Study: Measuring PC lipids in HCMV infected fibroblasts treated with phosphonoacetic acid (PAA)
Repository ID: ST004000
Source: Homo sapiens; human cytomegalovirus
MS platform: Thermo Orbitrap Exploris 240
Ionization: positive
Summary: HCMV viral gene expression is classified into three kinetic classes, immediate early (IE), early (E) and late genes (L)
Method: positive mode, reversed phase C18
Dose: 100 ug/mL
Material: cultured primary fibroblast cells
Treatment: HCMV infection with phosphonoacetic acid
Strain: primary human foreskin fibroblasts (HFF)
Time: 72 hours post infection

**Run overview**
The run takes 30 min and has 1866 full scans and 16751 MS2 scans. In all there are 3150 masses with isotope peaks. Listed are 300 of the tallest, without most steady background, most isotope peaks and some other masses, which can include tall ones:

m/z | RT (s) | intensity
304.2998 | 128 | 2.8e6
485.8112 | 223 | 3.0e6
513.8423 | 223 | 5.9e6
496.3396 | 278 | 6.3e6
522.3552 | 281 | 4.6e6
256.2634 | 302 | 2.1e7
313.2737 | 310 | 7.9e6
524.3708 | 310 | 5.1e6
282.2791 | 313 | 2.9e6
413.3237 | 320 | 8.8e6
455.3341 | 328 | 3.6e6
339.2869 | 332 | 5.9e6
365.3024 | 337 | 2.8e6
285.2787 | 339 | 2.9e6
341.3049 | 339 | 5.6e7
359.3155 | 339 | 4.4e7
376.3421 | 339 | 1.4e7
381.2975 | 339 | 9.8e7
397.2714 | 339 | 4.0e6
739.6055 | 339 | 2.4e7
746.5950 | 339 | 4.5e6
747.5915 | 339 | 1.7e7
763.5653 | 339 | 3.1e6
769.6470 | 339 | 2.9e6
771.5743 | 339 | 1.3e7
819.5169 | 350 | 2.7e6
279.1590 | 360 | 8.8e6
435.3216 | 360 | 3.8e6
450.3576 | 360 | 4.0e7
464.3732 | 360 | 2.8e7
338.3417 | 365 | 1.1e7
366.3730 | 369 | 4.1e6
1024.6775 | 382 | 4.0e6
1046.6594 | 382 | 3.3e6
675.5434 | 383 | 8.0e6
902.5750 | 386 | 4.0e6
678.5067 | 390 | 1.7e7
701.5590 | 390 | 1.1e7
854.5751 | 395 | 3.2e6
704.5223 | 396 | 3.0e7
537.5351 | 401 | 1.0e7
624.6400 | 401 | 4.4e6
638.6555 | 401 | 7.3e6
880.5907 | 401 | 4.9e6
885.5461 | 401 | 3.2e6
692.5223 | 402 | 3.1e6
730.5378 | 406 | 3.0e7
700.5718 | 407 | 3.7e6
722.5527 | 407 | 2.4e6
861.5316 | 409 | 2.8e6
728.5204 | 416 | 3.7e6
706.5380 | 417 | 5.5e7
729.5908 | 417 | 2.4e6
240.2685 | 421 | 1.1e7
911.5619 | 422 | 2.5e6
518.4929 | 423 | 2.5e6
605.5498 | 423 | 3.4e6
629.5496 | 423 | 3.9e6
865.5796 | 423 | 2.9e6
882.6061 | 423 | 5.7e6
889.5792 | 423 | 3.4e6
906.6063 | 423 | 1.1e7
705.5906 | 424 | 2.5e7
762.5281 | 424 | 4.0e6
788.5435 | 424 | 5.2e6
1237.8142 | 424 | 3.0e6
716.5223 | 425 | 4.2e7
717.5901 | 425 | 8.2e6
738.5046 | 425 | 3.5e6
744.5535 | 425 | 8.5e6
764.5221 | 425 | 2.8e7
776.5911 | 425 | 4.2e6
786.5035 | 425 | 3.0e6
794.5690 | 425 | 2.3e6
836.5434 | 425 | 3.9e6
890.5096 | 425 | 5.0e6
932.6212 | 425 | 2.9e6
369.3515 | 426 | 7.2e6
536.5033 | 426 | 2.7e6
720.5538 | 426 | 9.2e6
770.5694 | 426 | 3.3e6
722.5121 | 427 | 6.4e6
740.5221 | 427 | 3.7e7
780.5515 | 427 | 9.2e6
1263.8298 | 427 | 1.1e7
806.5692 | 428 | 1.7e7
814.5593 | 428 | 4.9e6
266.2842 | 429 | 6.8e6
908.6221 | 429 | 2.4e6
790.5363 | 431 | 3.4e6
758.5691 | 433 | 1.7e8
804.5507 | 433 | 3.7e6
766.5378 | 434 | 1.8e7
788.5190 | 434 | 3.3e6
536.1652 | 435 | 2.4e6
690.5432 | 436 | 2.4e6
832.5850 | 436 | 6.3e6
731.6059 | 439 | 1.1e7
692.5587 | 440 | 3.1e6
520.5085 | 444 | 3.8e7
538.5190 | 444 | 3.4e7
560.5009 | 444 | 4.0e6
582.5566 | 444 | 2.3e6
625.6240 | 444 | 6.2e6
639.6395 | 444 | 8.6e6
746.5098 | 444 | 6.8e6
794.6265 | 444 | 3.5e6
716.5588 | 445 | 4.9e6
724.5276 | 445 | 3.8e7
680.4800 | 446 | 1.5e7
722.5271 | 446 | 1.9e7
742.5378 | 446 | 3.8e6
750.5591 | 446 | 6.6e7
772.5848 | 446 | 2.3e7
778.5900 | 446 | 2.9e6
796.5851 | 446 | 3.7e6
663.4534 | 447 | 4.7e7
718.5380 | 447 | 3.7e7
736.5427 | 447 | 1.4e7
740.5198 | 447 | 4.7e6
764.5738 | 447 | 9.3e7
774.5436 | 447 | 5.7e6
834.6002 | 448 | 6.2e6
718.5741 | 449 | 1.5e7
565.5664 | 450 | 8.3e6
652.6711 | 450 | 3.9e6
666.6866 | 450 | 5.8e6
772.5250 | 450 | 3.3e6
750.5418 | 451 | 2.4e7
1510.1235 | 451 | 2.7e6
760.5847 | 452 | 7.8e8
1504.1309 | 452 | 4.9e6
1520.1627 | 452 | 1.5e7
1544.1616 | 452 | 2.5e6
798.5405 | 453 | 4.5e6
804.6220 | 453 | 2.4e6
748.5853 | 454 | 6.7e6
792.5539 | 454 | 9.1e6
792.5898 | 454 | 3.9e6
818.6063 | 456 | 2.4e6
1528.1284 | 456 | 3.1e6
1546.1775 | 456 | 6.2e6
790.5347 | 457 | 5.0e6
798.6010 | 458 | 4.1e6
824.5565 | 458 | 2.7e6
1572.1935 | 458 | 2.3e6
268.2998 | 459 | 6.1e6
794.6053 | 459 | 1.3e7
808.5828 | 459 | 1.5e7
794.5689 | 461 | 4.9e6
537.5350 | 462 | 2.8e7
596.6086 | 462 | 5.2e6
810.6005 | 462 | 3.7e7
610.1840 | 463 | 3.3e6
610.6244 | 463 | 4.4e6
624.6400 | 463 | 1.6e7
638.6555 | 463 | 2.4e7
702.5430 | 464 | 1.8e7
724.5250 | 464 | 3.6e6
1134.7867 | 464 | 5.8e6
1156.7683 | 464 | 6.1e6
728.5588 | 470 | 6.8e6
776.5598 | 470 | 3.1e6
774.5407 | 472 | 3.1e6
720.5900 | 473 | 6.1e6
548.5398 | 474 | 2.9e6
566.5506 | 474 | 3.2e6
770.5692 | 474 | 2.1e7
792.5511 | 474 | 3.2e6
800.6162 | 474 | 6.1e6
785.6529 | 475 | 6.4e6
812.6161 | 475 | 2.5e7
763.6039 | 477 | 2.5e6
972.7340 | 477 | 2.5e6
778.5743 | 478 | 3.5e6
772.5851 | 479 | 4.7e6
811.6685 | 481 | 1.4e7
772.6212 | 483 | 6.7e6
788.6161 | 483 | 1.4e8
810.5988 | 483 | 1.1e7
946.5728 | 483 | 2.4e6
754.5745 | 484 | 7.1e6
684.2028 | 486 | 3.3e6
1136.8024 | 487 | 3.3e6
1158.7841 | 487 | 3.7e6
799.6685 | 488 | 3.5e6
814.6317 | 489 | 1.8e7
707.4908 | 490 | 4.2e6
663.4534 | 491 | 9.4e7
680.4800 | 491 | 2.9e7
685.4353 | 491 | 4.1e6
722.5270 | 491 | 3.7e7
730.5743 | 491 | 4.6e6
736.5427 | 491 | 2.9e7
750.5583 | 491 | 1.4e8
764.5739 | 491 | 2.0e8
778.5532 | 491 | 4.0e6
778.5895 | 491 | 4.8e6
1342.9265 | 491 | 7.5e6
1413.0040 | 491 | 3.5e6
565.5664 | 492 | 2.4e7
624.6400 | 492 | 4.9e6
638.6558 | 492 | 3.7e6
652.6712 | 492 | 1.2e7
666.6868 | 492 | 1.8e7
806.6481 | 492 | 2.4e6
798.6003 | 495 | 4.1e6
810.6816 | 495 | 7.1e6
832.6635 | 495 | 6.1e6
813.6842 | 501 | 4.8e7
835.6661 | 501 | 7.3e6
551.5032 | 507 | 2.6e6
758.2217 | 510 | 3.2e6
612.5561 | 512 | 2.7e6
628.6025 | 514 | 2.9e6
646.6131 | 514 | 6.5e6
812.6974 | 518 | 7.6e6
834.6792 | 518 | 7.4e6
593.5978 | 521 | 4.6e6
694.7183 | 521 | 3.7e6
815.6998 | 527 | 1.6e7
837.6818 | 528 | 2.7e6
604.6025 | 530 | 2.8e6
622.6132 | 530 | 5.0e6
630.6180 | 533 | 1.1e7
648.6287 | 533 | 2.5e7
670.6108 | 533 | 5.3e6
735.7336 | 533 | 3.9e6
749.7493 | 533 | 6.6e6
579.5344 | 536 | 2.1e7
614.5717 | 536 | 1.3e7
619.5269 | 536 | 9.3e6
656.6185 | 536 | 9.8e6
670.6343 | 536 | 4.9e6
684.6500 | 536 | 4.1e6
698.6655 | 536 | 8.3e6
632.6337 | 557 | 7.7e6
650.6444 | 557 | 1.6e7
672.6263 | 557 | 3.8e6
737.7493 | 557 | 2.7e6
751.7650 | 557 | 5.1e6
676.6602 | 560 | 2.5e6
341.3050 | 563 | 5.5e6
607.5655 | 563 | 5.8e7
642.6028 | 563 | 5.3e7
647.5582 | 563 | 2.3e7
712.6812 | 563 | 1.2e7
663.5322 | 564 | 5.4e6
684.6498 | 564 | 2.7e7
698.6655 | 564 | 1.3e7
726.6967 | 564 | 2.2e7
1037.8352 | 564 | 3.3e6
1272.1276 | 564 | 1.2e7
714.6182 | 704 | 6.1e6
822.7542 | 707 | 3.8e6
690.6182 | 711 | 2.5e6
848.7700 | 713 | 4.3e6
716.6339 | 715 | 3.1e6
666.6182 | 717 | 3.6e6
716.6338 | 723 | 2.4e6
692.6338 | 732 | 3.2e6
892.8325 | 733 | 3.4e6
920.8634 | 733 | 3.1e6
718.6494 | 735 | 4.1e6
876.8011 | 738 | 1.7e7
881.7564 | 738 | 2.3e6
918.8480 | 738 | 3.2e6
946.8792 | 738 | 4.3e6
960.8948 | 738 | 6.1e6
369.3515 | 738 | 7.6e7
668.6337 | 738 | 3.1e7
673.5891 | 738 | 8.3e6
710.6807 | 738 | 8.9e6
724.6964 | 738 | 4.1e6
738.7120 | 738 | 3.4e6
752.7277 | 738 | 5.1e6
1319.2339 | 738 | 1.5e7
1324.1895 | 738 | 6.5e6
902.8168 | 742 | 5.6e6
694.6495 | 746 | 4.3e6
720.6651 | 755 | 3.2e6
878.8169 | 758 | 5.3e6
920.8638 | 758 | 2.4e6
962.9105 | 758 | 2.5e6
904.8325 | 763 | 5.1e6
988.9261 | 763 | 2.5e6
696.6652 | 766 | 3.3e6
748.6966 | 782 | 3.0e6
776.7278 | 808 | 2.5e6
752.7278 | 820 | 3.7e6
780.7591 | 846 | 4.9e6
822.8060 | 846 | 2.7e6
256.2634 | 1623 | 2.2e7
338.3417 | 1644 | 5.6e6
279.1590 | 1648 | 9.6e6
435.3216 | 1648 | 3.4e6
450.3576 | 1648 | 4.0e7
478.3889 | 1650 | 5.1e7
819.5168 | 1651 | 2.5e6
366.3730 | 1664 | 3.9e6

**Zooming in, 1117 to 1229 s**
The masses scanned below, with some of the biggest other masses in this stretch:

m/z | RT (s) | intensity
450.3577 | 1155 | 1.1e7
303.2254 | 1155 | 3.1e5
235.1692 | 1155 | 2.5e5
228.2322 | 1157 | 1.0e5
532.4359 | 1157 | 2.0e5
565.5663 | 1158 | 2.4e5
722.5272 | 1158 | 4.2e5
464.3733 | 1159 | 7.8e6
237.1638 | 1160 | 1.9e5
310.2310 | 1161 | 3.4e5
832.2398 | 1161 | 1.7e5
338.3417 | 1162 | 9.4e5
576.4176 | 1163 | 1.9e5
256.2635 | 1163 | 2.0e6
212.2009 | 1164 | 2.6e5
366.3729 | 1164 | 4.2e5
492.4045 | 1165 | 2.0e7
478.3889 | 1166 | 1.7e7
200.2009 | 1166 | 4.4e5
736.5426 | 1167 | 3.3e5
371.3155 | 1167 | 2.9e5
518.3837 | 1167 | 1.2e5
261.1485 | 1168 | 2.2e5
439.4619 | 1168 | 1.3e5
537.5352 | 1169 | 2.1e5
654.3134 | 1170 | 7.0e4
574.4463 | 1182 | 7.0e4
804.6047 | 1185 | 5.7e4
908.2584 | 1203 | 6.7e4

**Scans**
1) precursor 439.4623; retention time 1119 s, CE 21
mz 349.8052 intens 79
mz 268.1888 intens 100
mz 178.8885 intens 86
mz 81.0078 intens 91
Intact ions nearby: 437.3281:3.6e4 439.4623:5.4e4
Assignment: Best ion formula, uncertain: C28H59N2O+. A better scan would help confirm this. Much of the strong signal is not assigned to this ion.

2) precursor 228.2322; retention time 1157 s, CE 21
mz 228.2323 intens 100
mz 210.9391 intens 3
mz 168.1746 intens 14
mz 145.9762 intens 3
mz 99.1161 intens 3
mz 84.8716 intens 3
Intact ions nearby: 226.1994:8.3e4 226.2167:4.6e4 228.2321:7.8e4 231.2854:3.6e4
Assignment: The ion is C14H30NO+. (p = 0.98).
Peak assignments:
- m/z 228.2323 C14H30NO+ precursor
- m/z 168.1746 C11H22N+
- m/z 99.1161 C7H15+

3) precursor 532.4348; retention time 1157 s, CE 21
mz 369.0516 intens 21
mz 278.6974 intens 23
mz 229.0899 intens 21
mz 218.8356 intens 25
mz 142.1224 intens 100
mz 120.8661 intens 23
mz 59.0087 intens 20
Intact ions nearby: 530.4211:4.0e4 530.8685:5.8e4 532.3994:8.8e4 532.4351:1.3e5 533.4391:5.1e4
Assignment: Candidate ion formulas, none certain: C33H58NO4+, score 0.10.

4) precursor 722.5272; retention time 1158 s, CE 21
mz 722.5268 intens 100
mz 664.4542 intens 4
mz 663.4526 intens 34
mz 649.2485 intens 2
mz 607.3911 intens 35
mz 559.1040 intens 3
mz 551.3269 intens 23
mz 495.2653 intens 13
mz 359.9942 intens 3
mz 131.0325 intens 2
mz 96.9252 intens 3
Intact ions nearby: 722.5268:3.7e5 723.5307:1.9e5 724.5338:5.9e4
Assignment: Candidate ion formulas, none certain: C45H73NO4P+, score 0.45. Precursor loses C3H9N to 663.4526.

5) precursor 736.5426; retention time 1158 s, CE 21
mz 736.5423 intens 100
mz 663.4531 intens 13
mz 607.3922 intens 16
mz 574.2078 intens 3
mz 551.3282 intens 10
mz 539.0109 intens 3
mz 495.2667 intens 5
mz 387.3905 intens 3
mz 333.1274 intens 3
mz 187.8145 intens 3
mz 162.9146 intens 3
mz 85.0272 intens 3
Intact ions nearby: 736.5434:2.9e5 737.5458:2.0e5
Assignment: Best ion formula, uncertain: C51H71NNaO+. A better scan would help confirm this. (p = 0.72).
Peak assignments:
- m/z 736.5423 C51H71NNaO+ precursor
- m/z 663.4531 C47H60NaO+
- m/z 607.3922 C43H52NaO+
- m/z 551.3282 C39H44NaO+
- m/z 495.2667 C35H36NaO+
- m/z 333.1274 C25H17O+

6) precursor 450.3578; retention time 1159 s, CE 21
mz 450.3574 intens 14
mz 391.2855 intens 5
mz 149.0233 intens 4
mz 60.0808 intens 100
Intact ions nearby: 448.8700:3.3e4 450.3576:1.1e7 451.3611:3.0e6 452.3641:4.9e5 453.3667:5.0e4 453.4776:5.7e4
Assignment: The ion is C27H48NO4+. (p = 0.97).
Peak assignments:
- m/z 450.3574 C27H48NO4+ precursor
- m/z 149.0233 C8H5O3+
- m/z 60.0808 C3H10N+

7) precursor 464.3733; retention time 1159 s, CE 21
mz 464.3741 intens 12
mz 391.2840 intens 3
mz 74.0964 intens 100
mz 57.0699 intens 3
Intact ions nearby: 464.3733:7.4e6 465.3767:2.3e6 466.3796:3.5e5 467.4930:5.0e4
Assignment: Best ion formula, uncertain: C28H50NO4+. (p = 0.78).
Peak assignments:
- m/z 464.3741 C28H50NO4+ precursor
- m/z 74.0964 C4H12N+

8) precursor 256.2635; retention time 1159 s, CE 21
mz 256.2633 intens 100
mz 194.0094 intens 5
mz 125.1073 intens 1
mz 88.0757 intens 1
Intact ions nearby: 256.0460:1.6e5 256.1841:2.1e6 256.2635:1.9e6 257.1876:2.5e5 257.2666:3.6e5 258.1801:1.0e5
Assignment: The ion is C16H34NO+. Possibly formed in the source. The spectrum may be mixed.

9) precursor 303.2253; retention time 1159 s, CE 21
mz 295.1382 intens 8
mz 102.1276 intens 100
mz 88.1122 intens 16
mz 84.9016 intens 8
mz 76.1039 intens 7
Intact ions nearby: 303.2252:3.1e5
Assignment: No annotation.

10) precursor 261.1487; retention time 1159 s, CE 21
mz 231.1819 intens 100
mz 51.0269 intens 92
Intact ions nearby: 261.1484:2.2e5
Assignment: The ion is C16H21O3+. A better scan would help confirm this.

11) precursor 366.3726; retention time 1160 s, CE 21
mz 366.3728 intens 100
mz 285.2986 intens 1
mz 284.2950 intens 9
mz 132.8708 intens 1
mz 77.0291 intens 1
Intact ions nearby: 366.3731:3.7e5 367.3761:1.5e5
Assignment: Best ion formula, uncertain: C24H48NO+. (p = 0.81).
Peak assignments:
- m/z 366.3728 C24H48NO+ precursor
- m/z 284.2950 C18H38NO+
Chance of each structure for C24H47NO [M+H]+:
- 26% N-cyclohexyloctadecanamide, CCCCCCCCCCCCCCCCCC(=O)NC1CCCCC1
- 74% none of these

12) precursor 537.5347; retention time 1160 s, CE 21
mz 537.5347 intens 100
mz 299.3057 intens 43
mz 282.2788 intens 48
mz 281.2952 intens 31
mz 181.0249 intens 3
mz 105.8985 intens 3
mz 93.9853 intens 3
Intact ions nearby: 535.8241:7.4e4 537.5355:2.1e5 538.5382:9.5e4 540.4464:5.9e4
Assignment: [M+H]+ of C34H68N2O2; probably N-[2-(hexadecanoylamino)ethyl]hexadecanamide, CCCCCCCCCCCCCCCC(=O)NCCNC(=O)CCCCCCCCCCCCCCC or a near isomer. (p = 0.72). Class: Fatty Acyls.
Peak assignments:
- m/z 537.5347 C34H69N2O2+ precursor
- m/z 299.3057 C18H39N2O+
- m/z 282.2788 C18H36NO+
- m/z 281.2952 C18H37N2+

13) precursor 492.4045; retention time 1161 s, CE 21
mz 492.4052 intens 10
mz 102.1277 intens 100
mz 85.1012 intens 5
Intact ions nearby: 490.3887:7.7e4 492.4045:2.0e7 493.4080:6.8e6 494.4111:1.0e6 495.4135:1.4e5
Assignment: Best ion formula, uncertain: C30H54NO4+. A better scan would help confirm this. (p = 0.80).
Peak assignments:
- m/z 492.4052 C30H54NO4+ precursor
- m/z 85.1012 C6H13+

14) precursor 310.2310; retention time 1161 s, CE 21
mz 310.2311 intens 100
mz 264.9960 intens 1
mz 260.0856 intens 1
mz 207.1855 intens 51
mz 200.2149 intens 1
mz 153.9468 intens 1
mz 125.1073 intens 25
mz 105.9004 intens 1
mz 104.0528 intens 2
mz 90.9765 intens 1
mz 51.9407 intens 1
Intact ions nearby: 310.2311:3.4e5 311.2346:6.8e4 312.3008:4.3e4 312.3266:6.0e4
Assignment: Best ion formula, uncertain: C17H32N3S+. (p = 0.56).
Peak assignments:
- m/z 310.2311 C17H32N3S+ precursor
- m/z 207.1855 C13H23N2+
- m/z 125.1073 C7H13N2+
- m/z 104.0528 C4H10NS+
Chance of each structure for C17H31N3S [M+H]+:
- 46% N,N'-dicyclohexylthiomorpholine-4-carboximidamide, C1CCC(N=C(NC2CCCCC2)N2CCSCC2)CC1
- 54% none of these

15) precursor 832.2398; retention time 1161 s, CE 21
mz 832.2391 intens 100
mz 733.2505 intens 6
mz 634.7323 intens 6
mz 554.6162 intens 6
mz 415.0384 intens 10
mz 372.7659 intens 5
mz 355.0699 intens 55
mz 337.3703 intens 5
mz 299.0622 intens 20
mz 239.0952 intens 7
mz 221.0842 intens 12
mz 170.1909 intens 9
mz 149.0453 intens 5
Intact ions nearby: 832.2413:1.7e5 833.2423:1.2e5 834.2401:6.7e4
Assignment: Reads as siloxane background ion. (p = 0.95)

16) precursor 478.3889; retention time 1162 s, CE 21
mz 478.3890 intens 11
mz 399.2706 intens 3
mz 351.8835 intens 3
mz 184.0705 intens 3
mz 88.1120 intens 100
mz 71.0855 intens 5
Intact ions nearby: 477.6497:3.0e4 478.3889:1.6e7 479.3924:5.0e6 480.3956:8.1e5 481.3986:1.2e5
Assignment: The ion is C29H52NO4+. (p = 0.91). Class: Steroids and steroid derivatives.
Peak assignments:
- m/z 478.3890 C29H52NO4+ precursor
- m/z 88.1120 C5H14N+
- m/z 71.0855 C5H11+

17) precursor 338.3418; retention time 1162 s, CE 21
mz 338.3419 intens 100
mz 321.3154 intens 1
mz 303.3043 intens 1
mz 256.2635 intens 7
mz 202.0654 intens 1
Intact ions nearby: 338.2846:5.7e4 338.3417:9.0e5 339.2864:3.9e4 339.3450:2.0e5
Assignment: The ion is C22H44NO+. (p = 0.99).
Peak assignments:
- m/z 338.3419 C22H44NO+ precursor
- m/z 321.3154 C22H41O+
- m/z 303.3043 C22H39+
- m/z 256.2635 C16H34NO+

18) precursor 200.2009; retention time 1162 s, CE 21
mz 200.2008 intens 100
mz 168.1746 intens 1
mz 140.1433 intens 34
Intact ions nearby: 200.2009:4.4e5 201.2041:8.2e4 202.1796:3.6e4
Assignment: C12H26NO+; most likely C12H25NO as [M+H]+. No structure assigned. (p = 0.88).
Peak assignments:
- m/z 200.2008 C12H26NO+ precursor
- m/z 140.1433 C9H18N+

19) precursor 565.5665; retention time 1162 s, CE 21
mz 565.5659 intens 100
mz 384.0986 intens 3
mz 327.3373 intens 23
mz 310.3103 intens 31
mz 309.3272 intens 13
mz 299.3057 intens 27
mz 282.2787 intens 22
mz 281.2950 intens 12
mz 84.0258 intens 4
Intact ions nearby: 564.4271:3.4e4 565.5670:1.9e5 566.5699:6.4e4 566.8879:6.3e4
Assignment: The ion is C36H73N2O2+. (p = 1.00).
Peak assignments:
- m/z 565.5659 C36H73N2O2+ precursor
- m/z 327.3373 C20H43N2O+
- m/z 310.3103 C20H40NO+
- m/z 309.3272 C20H41N2+
- m/z 299.3057 C18H39N2O+
- m/z 282.2787 C18H36NO+
- m/z 281.2950 C18H37N2+

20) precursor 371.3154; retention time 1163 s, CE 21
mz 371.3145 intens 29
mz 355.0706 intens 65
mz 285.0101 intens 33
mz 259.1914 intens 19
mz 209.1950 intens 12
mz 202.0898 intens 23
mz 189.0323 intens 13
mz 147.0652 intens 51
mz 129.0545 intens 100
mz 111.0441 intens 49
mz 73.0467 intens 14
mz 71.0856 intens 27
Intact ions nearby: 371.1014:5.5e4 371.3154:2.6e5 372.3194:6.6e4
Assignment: [M+H]+ of C22H42O4; best candidate, uncertain: Di(2-ethylhexyl) adipate, CCCCC(CC)COC(=O)CCCCC(=O)OCC(CC)CCCC. (p = 0.68). Class: Fatty Acyls.
Peak assignments:
- m/z 371.3145 C22H43O4+ precursor
- m/z 147.0652 C6H11O4+
- m/z 129.0545 C6H9O3+
- m/z 111.0441 C6H7O2+
- m/z 71.0856 C5H11+
Chance of each structure for C22H42O4 [M+H]+:
- 68% Di(2-ethylhexyl) adipate, CCCCC(CC)COC(=O)CCCCC(=O)OCC(CC)CCCC
- 7% Dioctyl adipate, CCCCCCCCOC(=O)CCCCC(=O)OCCCCCCCC
- 25% none of these

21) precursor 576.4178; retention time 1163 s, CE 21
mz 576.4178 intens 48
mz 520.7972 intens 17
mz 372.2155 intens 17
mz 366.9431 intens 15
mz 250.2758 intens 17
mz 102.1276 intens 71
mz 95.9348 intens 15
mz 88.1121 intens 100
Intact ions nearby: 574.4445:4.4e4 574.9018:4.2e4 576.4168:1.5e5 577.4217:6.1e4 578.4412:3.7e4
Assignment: Candidate ion formulas, none certain: C34H59NO4P+, score 0.23.

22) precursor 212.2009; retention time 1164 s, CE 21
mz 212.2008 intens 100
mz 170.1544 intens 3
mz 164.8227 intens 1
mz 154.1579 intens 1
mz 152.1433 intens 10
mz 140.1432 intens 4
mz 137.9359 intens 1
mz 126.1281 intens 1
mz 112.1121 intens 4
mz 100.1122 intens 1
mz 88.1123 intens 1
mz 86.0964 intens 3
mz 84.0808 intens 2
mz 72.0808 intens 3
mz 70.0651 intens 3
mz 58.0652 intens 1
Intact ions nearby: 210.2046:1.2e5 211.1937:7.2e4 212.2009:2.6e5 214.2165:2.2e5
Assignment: The ion is C13H26NO+. (p = 0.99).
Peak assignments:
- m/z 212.2008 C13H26NO+ precursor
- m/z 170.1544 C10H20NO+
- m/z 152.1433 C10H18N+
- m/z 140.1432 C9H18N+
- m/z 126.1281 C8H16N+
- m/z 112.1121 C7H14N+
- m/z 100.1122 C6H14N+
- m/z 88.1123 C5H14N+
- m/z 86.0964 C5H12N+
- m/z 84.0808 C5H10N+
- m/z 72.0808 C4H10N+
- m/z 70.0651 C4H8N+
- m/z 58.0652 C3H8N+

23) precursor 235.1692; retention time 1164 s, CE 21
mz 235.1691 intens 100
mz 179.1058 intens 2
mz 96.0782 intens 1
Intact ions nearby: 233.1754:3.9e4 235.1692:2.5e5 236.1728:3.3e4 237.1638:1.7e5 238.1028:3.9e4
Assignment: C15H23O2+; most likely C15H22O2 as [M+H]+. No structure assigned. A better scan would help confirm this. (p = 0.73).
Peak assignments:
- m/z 235.1691 C15H23O2+ precursor
- m/z 179.1058 C11H15O2+
Chance of each structure for C15H22O2 [M+H]+:
- 37% 3,5-Ditert-butyl-4-hydroxybenzaldehyde, CC(C)(C)c1cc(C=O)cc(C(C)(C)C)c1O
- 12% 3,5-Di-tert-butylsalicylaldehyde, CC(C)(C)c1cc(C=O)c(O)c(C(C)(C)C)c1
- 51% none of these

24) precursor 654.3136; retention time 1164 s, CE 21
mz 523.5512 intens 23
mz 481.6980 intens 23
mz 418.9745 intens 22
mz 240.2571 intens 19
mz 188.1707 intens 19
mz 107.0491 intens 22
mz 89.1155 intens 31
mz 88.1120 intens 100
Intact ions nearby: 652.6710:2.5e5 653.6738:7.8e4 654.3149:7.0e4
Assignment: No confident match or formula. The spectrum may be mixed.

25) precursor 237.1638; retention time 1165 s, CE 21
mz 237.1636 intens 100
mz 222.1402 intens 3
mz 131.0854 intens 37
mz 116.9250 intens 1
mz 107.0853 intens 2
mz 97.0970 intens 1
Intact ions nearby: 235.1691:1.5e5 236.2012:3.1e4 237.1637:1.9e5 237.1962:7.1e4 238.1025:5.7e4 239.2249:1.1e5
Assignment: The ion is C18H21+. (p = 0.99).
Peak assignments:
- m/z 237.1636 C18H21+ precursor
- m/z 131.0854 C10H11+
- m/z 107.0853 C8H11+

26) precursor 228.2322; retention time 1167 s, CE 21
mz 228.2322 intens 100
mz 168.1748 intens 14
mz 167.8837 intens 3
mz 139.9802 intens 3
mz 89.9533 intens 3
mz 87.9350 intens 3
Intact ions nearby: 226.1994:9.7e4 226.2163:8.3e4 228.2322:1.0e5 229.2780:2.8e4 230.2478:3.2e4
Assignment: The ion is C14H30NO+. (p = 0.91).
Peak assignments:
- m/z 228.2322 C14H30NO+ precursor
- m/z 168.1748 C11H22N+

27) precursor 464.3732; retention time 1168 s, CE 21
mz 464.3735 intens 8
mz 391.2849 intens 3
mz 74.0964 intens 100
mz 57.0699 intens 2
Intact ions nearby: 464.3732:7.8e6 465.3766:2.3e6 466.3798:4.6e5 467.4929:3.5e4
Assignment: Best ion formula, uncertain: C28H50NO4+. (p = 0.78).
Peak assignments:
- m/z 464.3735 C28H50NO4+ precursor
- m/z 74.0964 C4H12N+

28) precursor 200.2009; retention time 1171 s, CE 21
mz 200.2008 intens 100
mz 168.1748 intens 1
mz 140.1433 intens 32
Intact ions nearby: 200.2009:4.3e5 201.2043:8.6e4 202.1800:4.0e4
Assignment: The ion is C12H26NO+. (p = 1.00).
Peak assignments:
- m/z 200.2008 C12H26NO+ precursor
- m/z 140.1433 C9H18N+

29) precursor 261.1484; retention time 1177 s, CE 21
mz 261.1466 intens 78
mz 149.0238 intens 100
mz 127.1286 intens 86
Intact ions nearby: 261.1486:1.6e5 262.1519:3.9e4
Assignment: The ion is C16H21O3+. This ion alone may not settle the call. (p = 0.97).
Peak assignments:
- m/z 261.1466 C16H21O3+ precursor
- m/z 149.0238 C8H5O3+

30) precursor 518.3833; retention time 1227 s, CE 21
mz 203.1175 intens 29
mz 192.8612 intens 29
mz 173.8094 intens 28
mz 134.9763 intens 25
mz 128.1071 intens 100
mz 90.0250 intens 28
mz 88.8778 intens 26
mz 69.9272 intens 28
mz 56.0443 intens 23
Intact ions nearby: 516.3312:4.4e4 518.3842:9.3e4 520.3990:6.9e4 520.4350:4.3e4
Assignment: Best ion formula, uncertain: C31H52NO5+. A better scan would help confirm this. Much of the strong signal is not assigned to this ion.

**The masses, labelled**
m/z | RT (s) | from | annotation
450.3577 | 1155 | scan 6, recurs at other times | C27H48NO4+ (perhaps background, or a peak's tail)
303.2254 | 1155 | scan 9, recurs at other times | unlabelled (perhaps background, or a peak's tail)
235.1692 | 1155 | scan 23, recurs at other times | probably C15H22O2 [M+H]+ (perhaps background, or a peak's tail)
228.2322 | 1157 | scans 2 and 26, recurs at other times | C14H30NO+ (perhaps background, or a peak's tail)
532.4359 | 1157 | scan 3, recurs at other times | unlabelled (perhaps background, or a peak's tail)
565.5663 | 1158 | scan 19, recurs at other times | C36H73N2O2+ (perhaps background, or a peak's tail)
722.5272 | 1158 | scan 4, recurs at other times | unlabelled (perhaps background, or a peak's tail)
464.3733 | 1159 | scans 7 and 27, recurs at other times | tentatively C28H50NO4+ (perhaps background, or a peak's tail)
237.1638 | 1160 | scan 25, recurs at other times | C18H21+ (perhaps background, or a peak's tail)
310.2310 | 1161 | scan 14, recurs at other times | tentatively C17H32N3S+ (perhaps background, or a peak's tail)
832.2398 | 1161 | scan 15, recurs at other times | probably a siloxane background ion (perhaps background, or a peak's tail)
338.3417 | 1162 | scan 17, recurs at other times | C22H44NO+ (perhaps background, or a peak's tail)
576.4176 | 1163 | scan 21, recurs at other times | unlabelled (perhaps background, or a peak's tail)
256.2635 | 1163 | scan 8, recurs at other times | probably C16H34NO+ (the spectrum may be mixed) (perhaps background, or a peak's tail)
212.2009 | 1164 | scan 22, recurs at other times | C13H26NO+ (perhaps background, or a peak's tail)
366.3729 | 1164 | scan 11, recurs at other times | tentatively C24H48NO+ (perhaps background, or a peak's tail)
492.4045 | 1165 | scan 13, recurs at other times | tentatively C30H54NO4+ (perhaps background, or a peak's tail)
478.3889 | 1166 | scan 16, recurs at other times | C29H52NO4+ (perhaps background, or a peak's tail)
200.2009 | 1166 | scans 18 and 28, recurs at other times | probably C12H25NO [M+H]+ (perhaps background, or a peak's tail)
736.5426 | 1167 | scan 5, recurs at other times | tentatively C51H71NNaO+ (perhaps background, or a peak's tail)
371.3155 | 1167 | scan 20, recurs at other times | tentatively Di(2-ethylhexyl) adipate, C22H42O4 [M+H]+, usually a lab contaminant (perhaps background, or a peak's tail)
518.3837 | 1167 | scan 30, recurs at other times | tentatively C31H52NO5+ (the spectrum may be mixed) (perhaps background, or a peak's tail)
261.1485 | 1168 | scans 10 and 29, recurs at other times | probably C16H21O3+ (perhaps background, or a peak's tail)
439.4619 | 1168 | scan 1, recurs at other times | tentatively C28H59N2O+ (the spectrum may be mixed) (perhaps background, or a peak's tail)
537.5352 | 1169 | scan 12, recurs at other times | likely N-[2-(hexadecanoylamino)ethyl]hexadecanamide or an isomer, C34H68N2O2 [M+H]+, usually a lab contaminant (perhaps background, or a peak's tail)
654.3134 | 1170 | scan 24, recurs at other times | unlabelled (perhaps background, or a peak's tail)
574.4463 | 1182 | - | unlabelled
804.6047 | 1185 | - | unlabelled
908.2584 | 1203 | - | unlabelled